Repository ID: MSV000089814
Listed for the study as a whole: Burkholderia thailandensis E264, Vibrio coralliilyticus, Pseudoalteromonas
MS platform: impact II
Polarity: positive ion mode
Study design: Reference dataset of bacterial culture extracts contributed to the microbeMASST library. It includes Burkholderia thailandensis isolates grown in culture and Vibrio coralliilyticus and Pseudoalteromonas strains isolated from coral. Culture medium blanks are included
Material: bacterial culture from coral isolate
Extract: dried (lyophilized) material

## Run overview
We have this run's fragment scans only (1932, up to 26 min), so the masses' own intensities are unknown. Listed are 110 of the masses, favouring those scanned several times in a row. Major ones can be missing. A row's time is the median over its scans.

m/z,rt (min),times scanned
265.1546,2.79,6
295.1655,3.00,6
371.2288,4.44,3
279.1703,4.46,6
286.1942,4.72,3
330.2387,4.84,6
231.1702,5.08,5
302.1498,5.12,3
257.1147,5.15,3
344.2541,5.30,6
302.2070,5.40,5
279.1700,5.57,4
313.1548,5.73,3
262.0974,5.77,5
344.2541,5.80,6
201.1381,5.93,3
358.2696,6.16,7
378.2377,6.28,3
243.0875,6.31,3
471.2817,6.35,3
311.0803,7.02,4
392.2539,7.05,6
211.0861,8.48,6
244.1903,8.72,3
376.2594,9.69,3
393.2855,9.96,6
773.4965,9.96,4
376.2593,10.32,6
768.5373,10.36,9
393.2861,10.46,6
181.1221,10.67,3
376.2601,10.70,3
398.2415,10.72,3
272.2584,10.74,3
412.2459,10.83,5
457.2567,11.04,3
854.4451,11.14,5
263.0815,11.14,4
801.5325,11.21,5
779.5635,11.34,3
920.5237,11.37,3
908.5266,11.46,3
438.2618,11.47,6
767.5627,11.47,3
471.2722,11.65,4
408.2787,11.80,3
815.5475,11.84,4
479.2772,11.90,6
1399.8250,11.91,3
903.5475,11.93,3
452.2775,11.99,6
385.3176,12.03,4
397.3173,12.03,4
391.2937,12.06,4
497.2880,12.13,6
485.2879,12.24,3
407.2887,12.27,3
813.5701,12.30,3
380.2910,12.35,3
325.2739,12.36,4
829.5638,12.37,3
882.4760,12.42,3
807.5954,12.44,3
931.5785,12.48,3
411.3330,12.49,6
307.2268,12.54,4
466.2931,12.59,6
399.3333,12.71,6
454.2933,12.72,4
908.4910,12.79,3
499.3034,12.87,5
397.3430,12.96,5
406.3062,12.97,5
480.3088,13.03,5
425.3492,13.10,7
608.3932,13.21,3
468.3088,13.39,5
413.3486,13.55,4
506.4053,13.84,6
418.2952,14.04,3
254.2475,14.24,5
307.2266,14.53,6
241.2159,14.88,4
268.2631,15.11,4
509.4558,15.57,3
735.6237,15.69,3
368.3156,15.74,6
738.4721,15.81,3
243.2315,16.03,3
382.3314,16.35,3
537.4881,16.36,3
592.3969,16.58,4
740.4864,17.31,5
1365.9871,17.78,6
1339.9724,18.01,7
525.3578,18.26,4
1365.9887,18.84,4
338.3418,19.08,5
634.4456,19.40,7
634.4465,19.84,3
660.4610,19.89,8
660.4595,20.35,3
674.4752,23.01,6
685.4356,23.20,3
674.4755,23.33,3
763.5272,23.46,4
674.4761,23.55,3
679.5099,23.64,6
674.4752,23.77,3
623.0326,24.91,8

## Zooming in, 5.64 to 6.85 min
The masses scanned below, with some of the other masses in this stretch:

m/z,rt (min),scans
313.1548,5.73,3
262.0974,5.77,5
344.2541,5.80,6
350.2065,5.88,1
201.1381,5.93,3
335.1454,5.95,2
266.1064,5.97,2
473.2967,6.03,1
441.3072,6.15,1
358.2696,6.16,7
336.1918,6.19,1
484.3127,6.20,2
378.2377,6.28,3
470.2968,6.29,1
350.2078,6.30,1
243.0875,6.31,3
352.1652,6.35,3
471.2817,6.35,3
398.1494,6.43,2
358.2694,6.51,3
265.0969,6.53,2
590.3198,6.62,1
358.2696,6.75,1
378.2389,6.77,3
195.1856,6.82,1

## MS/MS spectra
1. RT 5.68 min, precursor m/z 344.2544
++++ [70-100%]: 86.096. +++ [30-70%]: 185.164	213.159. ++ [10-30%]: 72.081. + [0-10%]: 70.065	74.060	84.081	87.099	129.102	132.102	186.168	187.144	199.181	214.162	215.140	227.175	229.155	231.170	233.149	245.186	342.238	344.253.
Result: Ion C17H34N3O4+, likely [M+H]+ of C17H33N3O4; structure open. Confidence 0.98. Class: Polypeptides.
Structure candidates for C17H33N3O4 [M+H]+, most likely first:
- Val-Ile-Ile, CCC(C)C(NC(=O)C(NC(=O)C(N)C(C)C)C(C)CC)C(=O)O (6%)
- Val-Ile-Leu, CCC(C)C(NC(=O)C(N)C(C)C)C(=O)NC(CC(C)C)C(=O)O (4%)
- Val-Leu-Ile, CCC(C)C(NC(=O)C(CC(C)C)NC(=O)C(N)C(C)C)C(=O)O (3%)
- other (87%)
Peaks:
- 344.253: C17H34N3O4+ precursor
- 245.186: C12H25N2O3+
- 231.170: C11H23N2O3+
- 227.175: C12H23N2O2+
- 215.140: C10H19N2O3+
- 213.159: C11H21N2O2+
- 199.181: C11H23N2O+
- 185.164: C10H21N2O+
- 132.102: C6H14NO2+
- 86.096: C5H12N+
- 84.081: C5H10N+
- 72.081: C4H10N+
- 70.065: C4H8N+

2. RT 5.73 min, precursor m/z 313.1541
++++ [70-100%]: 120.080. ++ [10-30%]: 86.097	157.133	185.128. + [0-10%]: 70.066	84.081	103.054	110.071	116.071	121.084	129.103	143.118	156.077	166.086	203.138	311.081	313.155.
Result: [M+H]+ of C18H20N2O3; probably Phe-Phe, NC(Cc1ccccc1)C(=O)NC(Cc1ccccc1)C(=O)O or a near isomer. Confidence 0.82. Class: Carboxylic acids and derivatives.
Peaks:
- 313.155: C18H21N2O3+ precursor
- 166.086: C9H12NO2+
- 143.118: C7H15N2O+
- 129.103: C6H13N2O+
- 120.080: C8H10N+
- 116.071: C5H10NO2+
- 103.054: C8H7+
- 86.097: C5H12N+
- 84.081: C5H10N+
- 70.066: C4H8N+

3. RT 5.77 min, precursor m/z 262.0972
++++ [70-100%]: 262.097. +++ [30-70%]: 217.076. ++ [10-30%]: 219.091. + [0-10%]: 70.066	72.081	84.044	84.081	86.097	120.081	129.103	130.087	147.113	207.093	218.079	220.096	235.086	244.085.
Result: Tentatively 10H-indolo[3,2-b]quinoline-11-carboxamide, NC(=O)c1c2ccccc2nc2c1[nH]c1ccccc12 (C16H11N3O, [M+H]+). Confidence 0.62.
Structure candidates for C16H11N3O [M+H]+, most likely first:
- 10H-indolo[3,2-b]quinoline-11-carboxamide, NC(=O)c1c2ccccc2nc2c1[nH]c1ccccc12 (62%)
- other (38%)
Peaks:
- 262.097: C16H12N3O+ precursor
- 235.086: C15H11N2O+
- 219.091: C15H11N2+
- 217.076: C15H9N2+

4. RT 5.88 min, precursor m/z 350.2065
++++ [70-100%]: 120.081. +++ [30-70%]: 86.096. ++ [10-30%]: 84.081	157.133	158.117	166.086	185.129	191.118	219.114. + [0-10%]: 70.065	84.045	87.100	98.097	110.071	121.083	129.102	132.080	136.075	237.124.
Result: Ion C18H28N3O4+, likely [M+H]+ of C18H27N3O4; structure open. Confidence 0.96.
Structure candidates for C18H27N3O4 [M+H]+, most likely first:
- Ala-Phe-Leu, CC(C)CC(NC(=O)C(Cc1ccccc1)NC(=O)C(C)N)C(=O)O (16%)
- Ala-Phe-Ile, CCC(C)C(NC(=O)C(Cc1ccccc1)NC(=O)C(C)N)C(=O)O (12%)
- other (72%)
Peaks:
- 237.124: C12H17N2O3+
- 219.114: C12H15N2O2+
- 191.118: C11H15N2O+
- 185.129: C9H17N2O2+
- 166.086: C9H12NO2+
- 158.117: C8H16NO2+
- 157.133: C8H17N2O+
- 136.075: C8H10NO+
- 132.080: C9H10N+
- 129.102: C6H13N2O+
- 120.081: C8H10N+
- 110.071: C5H8N3+
- 98.097: C6H12N+
- 86.096: C5H12N+
- 84.081: C5H10N+
- 84.045: C4H6NO+
- 70.065: C4H8N+

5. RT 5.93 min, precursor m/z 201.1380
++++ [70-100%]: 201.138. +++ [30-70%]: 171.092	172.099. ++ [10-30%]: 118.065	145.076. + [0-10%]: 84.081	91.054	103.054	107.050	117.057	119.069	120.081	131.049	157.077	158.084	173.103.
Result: Tentatively 2-butan-2-yl-5-phenyl-1H-imidazole, CCC(C)c1ncc(-c2ccccc2)[nH]1 (C13H16N2, [M+H]+). Confidence 0.66. Class: Azoles.
Structure candidates for C13H16N2 [M+H]+, most likely first:
- 2-butan-2-yl-5-phenyl-1H-imidazole, CCC(C)c1ncc(-c2ccccc2)[nH]1 (66%)
- 2-(2-methylpropyl)-5-phenyl-1H-imidazole, CC(C)Cc1ncc(-c2ccccc2)[nH]1 (4%)
- other (30%)
Peaks:
- 201.138: C13H17N2+ precursor
- 172.099: C11H12N2+•
- 171.092: C11H11N2+
- 145.076: C9H9N2+
- 118.065: C8H8N+
- 91.054: C7H7+
- 84.081: C5H10N+

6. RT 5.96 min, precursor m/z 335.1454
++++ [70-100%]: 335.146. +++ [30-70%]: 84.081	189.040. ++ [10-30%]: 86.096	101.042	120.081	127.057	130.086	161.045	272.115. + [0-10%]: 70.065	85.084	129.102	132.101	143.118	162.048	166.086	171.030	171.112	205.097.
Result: Tentatively Lipoyllysine, NC(CCCCNC(=O)CCCCC1CCSS1)C(=O)O (C14H26N2O3S2, [M+H]+). Confidence 0.56. Class: Dithiolanes.
Structure candidates for C14H26N2O3S2 [M+H]+, most likely first:
- Lipoyllysine, NC(CCCCNC(=O)CCCCC1CCSS1)C(=O)O (56%)
- other (44%)
Peaks:
- 335.146: C14H27N2O3S2+ precursor
- 272.115: C13H22NOS2+
- 189.040: C8H13OS2+
- 171.112: C8H15N2O2+
- 171.030: C8H11S2+
- 166.086: C9H12NO2+
- 161.045: C7H13S2+
- 143.118: C7H15N2O+
- 130.086: C6H12NO2+
- 129.102: C6H13N2O+
- 127.057: C7H11S+
- 120.081: C8H10N+
- 101.042: C5H9S+
- 86.096: C5H12N+
- 84.081: C5H10N+
- 70.065: C4H8N+

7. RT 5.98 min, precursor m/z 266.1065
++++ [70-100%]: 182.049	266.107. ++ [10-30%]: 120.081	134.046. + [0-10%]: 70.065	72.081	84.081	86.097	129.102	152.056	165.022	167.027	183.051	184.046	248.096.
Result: Tentatively CSc1nc(NCC=C(C)CO)c2[nH]cnc2n1 or a related isomer (C11H15N5OS, [M+H]+). Confidence 0.52. Class: Imidazopyrimidines.
Structure candidates for C11H15N5OS [M+H]+, most likely first:
- CSc1nc(NCC=C(C)CO)c2[nH]cnc2n1 (42%)
- other (58%)
Peaks:
- 266.107: C11H16N5OS+ precursor
- 248.096: C11H14N5S+
- 182.049: C6H8N5S+
- 167.027: C7H7N2OS+
- 134.046: C5H4N5+
- 129.102: C6H13N2O+
- 120.081: C8H10N+
- 86.097: C5H12N+
- 84.081: C5H10N+
- 70.065: C4H8N+

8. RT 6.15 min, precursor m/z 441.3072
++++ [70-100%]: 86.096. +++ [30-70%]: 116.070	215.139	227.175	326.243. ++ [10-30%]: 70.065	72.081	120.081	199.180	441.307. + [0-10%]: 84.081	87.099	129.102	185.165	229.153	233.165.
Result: Ion C22H41N4O5+, likely [M+H]+ of C22H40N4O5; structure open. Confidence 0.99.
Peaks:
- 441.307: C22H41N4O5+ precursor
- 326.243: C17H32N3O3+
- 233.165: C14H21N2O+
- 227.175: C12H23N2O2+
- 215.139: C10H19N2O3+
- 199.180: C11H23N2O+
- 185.165: C10H21N2O+
- 129.102: C6H13N2O+
- 120.081: C8H10N+
- 116.070: C5H10NO2+
- 86.096: C5H12N+
- 84.081: C5H10N+
- 72.081: C4H10N+
- 70.065: C4H8N+

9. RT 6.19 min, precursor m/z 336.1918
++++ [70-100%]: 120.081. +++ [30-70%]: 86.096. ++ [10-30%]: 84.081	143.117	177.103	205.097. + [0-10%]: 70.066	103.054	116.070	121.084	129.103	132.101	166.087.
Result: Tentatively Gly-Leu-Phe, CC(C)CC(NC(=O)CN)C(=O)NC(Cc1ccccc1)C(=O)O or a related isomer (C17H25N3O4, [M+H]+). Confidence 0.51.
Structure candidates for C17H25N3O4 [M+H]+, most likely first:
- Gly-Leu-Phe, CC(C)CC(NC(=O)CN)C(=O)NC(Cc1ccccc1)C(=O)O (29%)
- Gly-Phe-Leu, CC(C)CC(NC(=O)C(Cc1ccccc1)NC(=O)CN)C(=O)O (5%)
- Gly-Phe-Ile, CCC(C)C(NC(=O)C(Cc1ccccc1)NC(=O)CN)C(=O)O (5%)
- Gly-Ile-Phe, CCC(C)C(NC(=O)CN)C(=O)NC(Cc1ccccc1)C(=O)O (5%)
- other (56%)
Peaks:
- 205.097: C11H13N2O2+
- 177.103: C10H13N2O+
- 166.087: C9H12NO2+
- 143.117: C7H15N2O+
- 132.101: C6H14NO2+
- 129.103: C6H13N2O+
- 120.081: C8H10N+
- 116.070: C5H10NO2+
- 103.054: C8H7+
- 86.096: C5H12N+
- 84.081: C5H10N+
- 70.066: C4H8N+

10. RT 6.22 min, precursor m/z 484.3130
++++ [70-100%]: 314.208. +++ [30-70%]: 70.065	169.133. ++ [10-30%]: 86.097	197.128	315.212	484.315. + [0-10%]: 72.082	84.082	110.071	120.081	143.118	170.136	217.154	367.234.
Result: Ion C23H42N5O6+, likely [M+H]+ of C23H41N5O6; structure open. Confidence 0.98. Class: Polypeptides.
Structure candidates for C23H41N5O6 [M+H]+, most likely first:
- CCC(C)C(NC(=O)CN)C(=O)N1CCCC1C(=O)NC(C(=O)NC(C(=O)O)C(C)C)C(C)C (in silico) (12%)
- CC(C)CC(NC(=O)CN)C(=O)N1CCCC1C(=O)NC(C(=O)NC(C(=O)O)C(C)C)C(C)C (in silico) (6%)
- other (82%)
Peaks:
- 484.315: C23H42N5O6+ precursor
- 367.234: C18H31N4O4+
- 314.208: C15H28N3O4+
- 217.154: C10H21N2O3+
- 197.128: C10H17N2O2+
- 169.133: C9H17N2O+
- 143.118: C7H15N2O+
- 120.081: C8H10N+
- 110.071: C5H8N3+
- 86.097: C5H12N+
- 84.082: C5H10N+
- 72.082: C4H10N+
- 70.065: C4H8N+

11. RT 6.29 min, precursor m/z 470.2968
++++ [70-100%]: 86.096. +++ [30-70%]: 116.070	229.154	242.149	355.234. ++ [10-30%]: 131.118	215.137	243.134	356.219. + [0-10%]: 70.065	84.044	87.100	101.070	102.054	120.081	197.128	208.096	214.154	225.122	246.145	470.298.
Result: Ion C22H40N5O6+, likely [M+H]+ of C22H39N5O6; structure open. Confidence 0.98.
Peaks:
- 470.298: C22H40N5O6+ precursor
- 355.234: C17H31N4O4+
- 246.145: C10H20N3O4+
- 243.134: C11H19N2O4+
- 242.149: C11H20N3O3+
- 229.154: C11H21N2O3+
- 214.154: C10H20N3O2+
- 197.128: C10H17N2O2+
- 131.118: C6H15N2O+
- 120.081: C8H10N+
- 116.070: C5H10NO2+
- 102.054: C4H8NO2+
- 86.096: C5H12N+
- 70.065: C4H8N+

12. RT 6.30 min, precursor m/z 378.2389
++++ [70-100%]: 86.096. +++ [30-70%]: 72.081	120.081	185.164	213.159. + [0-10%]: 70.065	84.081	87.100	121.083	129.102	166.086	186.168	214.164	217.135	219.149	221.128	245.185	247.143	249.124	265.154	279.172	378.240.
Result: Ion C20H32N3O4+, likely [M+H]+ of C20H31N3O4; structure open. Confidence 0.98. Class: Polypeptides.
Structure candidates for C20H31N3O4 [M+H]+, most likely first:
- Val-Leu-Phe, CC(C)CC(NC(=O)C(N)C(C)C)C(=O)NC(Cc1ccccc1)C(=O)O (19%)
- Val-Ile-Phe, CCC(C)C(NC(=O)C(N)C(C)C)C(=O)NC(Cc1ccccc1)C(=O)O (8%)
- other (73%)
Peaks:
- 378.240: C20H32N3O4+ precursor
- 247.143: C14H19N2O2+
- 219.149: C13H19N2O+
- 213.159: C11H21N2O2+
- 185.164: C10H21N2O+
- 166.086: C9H12NO2+
- 120.081: C8H10N+
- 86.096: C5H12N+
- 72.081: C4H10N+
- 70.065: C4H8N+

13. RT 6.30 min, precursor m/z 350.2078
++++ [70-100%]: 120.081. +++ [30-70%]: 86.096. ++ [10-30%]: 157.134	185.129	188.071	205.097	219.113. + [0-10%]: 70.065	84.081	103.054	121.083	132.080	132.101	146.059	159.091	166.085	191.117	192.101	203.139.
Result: Ion C18H28N3O4+, likely [M+H]+ of C18H27N3O4; structure open. Confidence 0.96.
Structure candidates for C18H27N3O4 [M+H]+, most likely first:
- Ala-Phe-Leu, CC(C)CC(NC(=O)C(Cc1ccccc1)NC(=O)C(C)N)C(=O)O (16%)
- Ala-Phe-Ile, CCC(C)C(NC(=O)C(Cc1ccccc1)NC(=O)C(C)N)C(=O)O (12%)
- other (72%)
Peaks:
- 219.113: C12H15N2O2+
- 205.097: C11H13N2O2+
- 203.139: C9H19N2O3+
- 191.117: C11H15N2O+
- 188.071: C11H10NO2+
- 185.129: C9H17N2O2+
- 166.085: C9H12NO2+
- 159.091: C10H11N2+
- 157.134: C8H17N2O+
- 146.059: C9H8NO+
- 132.101: C6H14NO2+
- 132.080: C9H10N+
- 120.081: C8H10N+
- 103.054: C8H7+
- 86.096: C5H12N+
- 84.081: C5H10N+

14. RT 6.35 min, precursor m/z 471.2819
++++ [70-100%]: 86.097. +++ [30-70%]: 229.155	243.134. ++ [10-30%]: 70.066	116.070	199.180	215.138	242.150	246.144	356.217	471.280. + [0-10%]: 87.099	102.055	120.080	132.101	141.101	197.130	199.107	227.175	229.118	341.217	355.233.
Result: Ion C22H39N4O7+, likely [M+H]+ of C22H38N4O7; structure open. Confidence 0.95.
Peaks:
- 471.280: C22H39N4O7+ precursor
- 356.217: C17H30N3O5+
- 355.233: C17H31N4O4+
- 341.217: C16H29N4O4+
- 246.144: C10H20N3O4+
- 243.134: C11H19N2O4+
- 242.150: C11H20N3O3+
- 229.155: C11H21N2O3+
- 229.118: C10H17N2O4+
- 227.175: C12H23N2O2+
- 215.138: C10H19N2O3+
- 199.180: C11H23N2O+
- 199.107: C9H15N2O3+
- 132.101: C6H14NO2+
- 120.080: C8H10N+
- 116.070: C5H10NO2+
- 102.055: C4H8NO2+
- 86.097: C5H12N+
- 70.066: C4H8N+

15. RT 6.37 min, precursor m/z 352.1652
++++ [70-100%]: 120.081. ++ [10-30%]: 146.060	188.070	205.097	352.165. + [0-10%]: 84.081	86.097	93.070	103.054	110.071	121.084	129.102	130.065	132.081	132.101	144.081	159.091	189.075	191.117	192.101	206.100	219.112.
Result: H-phe-trp-oh, C20H21N3O3, [M+H]+, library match (level 2). SMILES NC(Cc1ccccc1)C(=O)NC(Cc1c[nH]c2ccccc12)C(=O)O.
Peaks:
- 352.165: C20H22N3O3+ precursor
- 205.097: C11H13N2O2+ (piece *NC(Cc1c[nH]c2ccccc12)C(=O)O)
- 191.117: C11H15N2O+
- 188.070: C11H10NO2+ (piece *C(Cc1c[nH]c2ccccc12)C(=O)O)
- 159.091: C10H11N2+ tryptophan immonium
- 146.060: C9H8NO+
- 144.081: C10H10N+
- 132.101: C6H14NO2+
- 132.081: C9H10N+ (piece *Cc1c[nH]c2ccccc12)
- 130.065: C9H8N+ indolylmethyl (quinolinium)
- 129.102: C6H13N2O+
- 120.081: C8H10N+ phenylalanine immonium
- 110.071: C5H8N3+
- 103.054: C8H7+
- 86.097: C5H12N+
- 84.081: C5H10N+

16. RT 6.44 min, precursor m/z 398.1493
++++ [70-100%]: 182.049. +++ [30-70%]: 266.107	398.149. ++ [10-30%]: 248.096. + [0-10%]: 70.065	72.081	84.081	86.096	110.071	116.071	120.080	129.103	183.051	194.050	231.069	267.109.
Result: Tentatively 2-Methylthioribosyl-trans-zeatin, CSc1nc(NCC=C(C)CO)c2ncn(C3OC(CO)C(O)C3O)c2n1 (C16H23N5O5S, [M+H]+). Confidence 0.68.
Structure candidates for C16H23N5O5S [M+H]+, most likely first:
- 2-Methylthioribosyl-trans-zeatin, CSc1nc(NCC=C(C)CO)c2ncn(C3OC(CO)C(O)C3O)c2n1 (68%)
- other (32%)
Peaks:
- 398.149: C16H24N5O5S+ precursor
- 266.107: C11H16N5OS+
- 182.049: C6H8N5S+
- 86.096: C5H12N+

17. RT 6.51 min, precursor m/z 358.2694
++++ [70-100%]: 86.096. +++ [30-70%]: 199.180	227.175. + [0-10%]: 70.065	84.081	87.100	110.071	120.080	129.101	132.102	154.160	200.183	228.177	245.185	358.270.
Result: Ion C18H36N3O4+, likely [M+H]+ of C18H35N3O4; structure open. Confidence 0.98.
Structure candidates for C18H35N3O4 [M+H]+, most likely first:
- Leu-leu-leu, CC(C)CC(N)C(=O)NC(CC(C)C)C(=O)NC(CC(C)C)C(=O)O (15%)
- Ile-Ile-Ile, CCC(C)C(N)C(=O)NC(C(=O)NC(C(=O)O)C(C)CC)C(C)CC (4%)
- other (81%)
Peaks:
- 358.270: C18H36N3O4+ precursor
- 245.185: C12H25N2O3+
- 227.175: C12H23N2O2+
- 199.180: C11H23N2O+
- 86.096: C5H12N+
- 84.081: C5H10N+

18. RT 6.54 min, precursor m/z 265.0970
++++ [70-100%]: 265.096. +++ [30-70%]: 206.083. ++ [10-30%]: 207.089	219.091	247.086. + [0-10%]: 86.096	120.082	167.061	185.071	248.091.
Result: Ion C16H13N2O2+, likely [M+H]+ of C16H12N2O2; structure open. Confidence 0.99.
Structure candidates for C16H12N2O2 [M+H]+, most likely first:
- Perlolyrine, OCc1ccc(-c2nccc3c2[nH]c2ccccc23)o1 (43%)
- other (57%)
Peaks:
- 265.096: C16H13N2O2+ precursor
- 247.086: C16H11N2O+
- 219.091: C15H11N2+
- 206.083: C14H10N2+•
- 185.071: C11H9N2O+
- 167.061: C11H7N2+

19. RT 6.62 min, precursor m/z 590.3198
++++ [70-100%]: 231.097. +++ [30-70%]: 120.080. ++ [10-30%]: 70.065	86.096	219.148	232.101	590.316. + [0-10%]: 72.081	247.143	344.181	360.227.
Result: Ion formula probably C29H44N5O8+. Confidence 0.61.
Structure candidates for C29H43N5O8 [M+H]+, most likely first:
- CC(C)CC(N)C(=O)NC(C(=O)NC(Cc1ccccc1)C(=O)N1CCCC1C(=O)NC(CC(=O)O)C(=O)O)C(C)C (38%)
- other (62%)
Peaks:
- 590.316: C29H44N5O8+ precursor
- 360.227: C20H30N3O3+
- 344.181: C15H26N3O6+
- 231.097: C9H15N2O5+
- 219.148: C13H19N2O+
- 120.080: C8H10N+
- 86.096: C5H12N+
- 72.081: C4H10N+
- 70.065: C4H8N+

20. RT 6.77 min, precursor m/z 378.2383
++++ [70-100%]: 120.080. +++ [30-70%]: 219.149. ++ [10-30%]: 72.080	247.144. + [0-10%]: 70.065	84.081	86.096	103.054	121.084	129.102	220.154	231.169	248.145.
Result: Tentatively Phe-Leu-Val, CC(C)CC(NC(=O)C(N)Cc1ccccc1)C(=O)NC(C(=O)O)C(C)C or a related isomer (C20H31N3O4, [M+H]+). Confidence 0.53. Class: Polypeptides.
Peaks:
- 247.144: C14H19N2O2+
- 219.149: C13H19N2O+
- 120.080: C8H10N+
- 86.096: C5H12N+
- 84.081: C5H10N+
- 72.080: C4H10N+

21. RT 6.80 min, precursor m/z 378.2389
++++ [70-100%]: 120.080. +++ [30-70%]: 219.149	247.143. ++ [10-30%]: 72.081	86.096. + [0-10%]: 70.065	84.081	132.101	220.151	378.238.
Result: Tentatively Phe-Leu-Val, CC(C)CC(NC(=O)C(N)Cc1ccccc1)C(=O)NC(C(=O)O)C(C)C or a related isomer (C20H31N3O4, [M+H]+). Confidence 0.53. Class: Polypeptides.
Peaks:
- 378.238: C20H32N3O4+ precursor
- 247.143: C14H19N2O2+
- 219.149: C13H19N2O+
- 120.080: C8H10N+
- 86.096: C5H12N+
- 84.081: C5H10N+
- 72.081: C4H10N+
- 70.065: C4H8N+

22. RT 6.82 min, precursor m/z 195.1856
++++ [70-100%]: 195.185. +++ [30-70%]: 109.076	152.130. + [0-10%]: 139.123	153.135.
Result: The ion is C12H23N2+. Confidence 1.00. Class: Azoles.
Peaks:
- 195.185: C12H23N2+ precursor
- 139.123: C8H15N2+
- 109.076: C6H9N2+

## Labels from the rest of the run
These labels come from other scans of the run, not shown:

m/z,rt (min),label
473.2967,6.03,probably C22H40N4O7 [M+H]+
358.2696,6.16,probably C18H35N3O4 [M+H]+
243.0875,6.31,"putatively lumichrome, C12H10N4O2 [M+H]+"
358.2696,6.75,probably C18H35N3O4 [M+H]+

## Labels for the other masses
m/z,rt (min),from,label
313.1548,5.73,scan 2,"likely Phe-Phe or an isomer, C18H20N2O3 [M+H]+"
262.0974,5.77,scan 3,"tentatively 10H-indolo[3,2-b]quinoline-11-carboxamide, C16H11N3O [M+H]+"
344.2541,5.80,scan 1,probably C17H33N3O4 [M+H]+
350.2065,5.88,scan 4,probably C18H27N3O4 [M+H]+
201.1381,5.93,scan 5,"tentatively 2-butan-2-yl-5-phenyl-1H-imidazole, C13H16N2 [M+H]+"
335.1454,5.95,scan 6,"tentatively Lipoyllysine, C14H26N2O3S2 [M+H]+"
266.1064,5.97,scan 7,"tentatively CSc1nc(NCC=C(C)CO)c2[nH]cnc2n1 or an isomer, C11H15N5OS [M+H]+"
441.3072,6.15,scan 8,probably C22H40N4O5 [M+H]+
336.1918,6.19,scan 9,"tentatively Gly-Leu-Phe or an isomer, C17H25N3O4 [M+H]+"
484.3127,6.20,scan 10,probably C23H41N5O6 [M+H]+
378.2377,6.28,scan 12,probably C20H31N3O4 [M+H]+
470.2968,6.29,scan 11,probably C22H39N5O6 [M+H]+
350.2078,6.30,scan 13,probably C18H27N3O4 [M+H]+
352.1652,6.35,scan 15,"putatively H-phe-trp-oh, C20H21N3O3 [M+H]+"
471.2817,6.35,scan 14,probably C22H38N4O7 [M+H]+
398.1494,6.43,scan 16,"tentatively 2-Methylthioribosyl-trans-zeatin, C16H23N5O5S [M+H]+"
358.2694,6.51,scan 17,probably C18H35N3O4 [M+H]+
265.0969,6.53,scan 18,probably C16H12N2O2 [M+H]+
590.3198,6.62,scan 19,tentatively C29H44N5O8+
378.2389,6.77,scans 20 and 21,"tentatively Phe-Leu-Val or an isomer, C20H31N3O4 [M+H]+"
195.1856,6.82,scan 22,C12H23N2+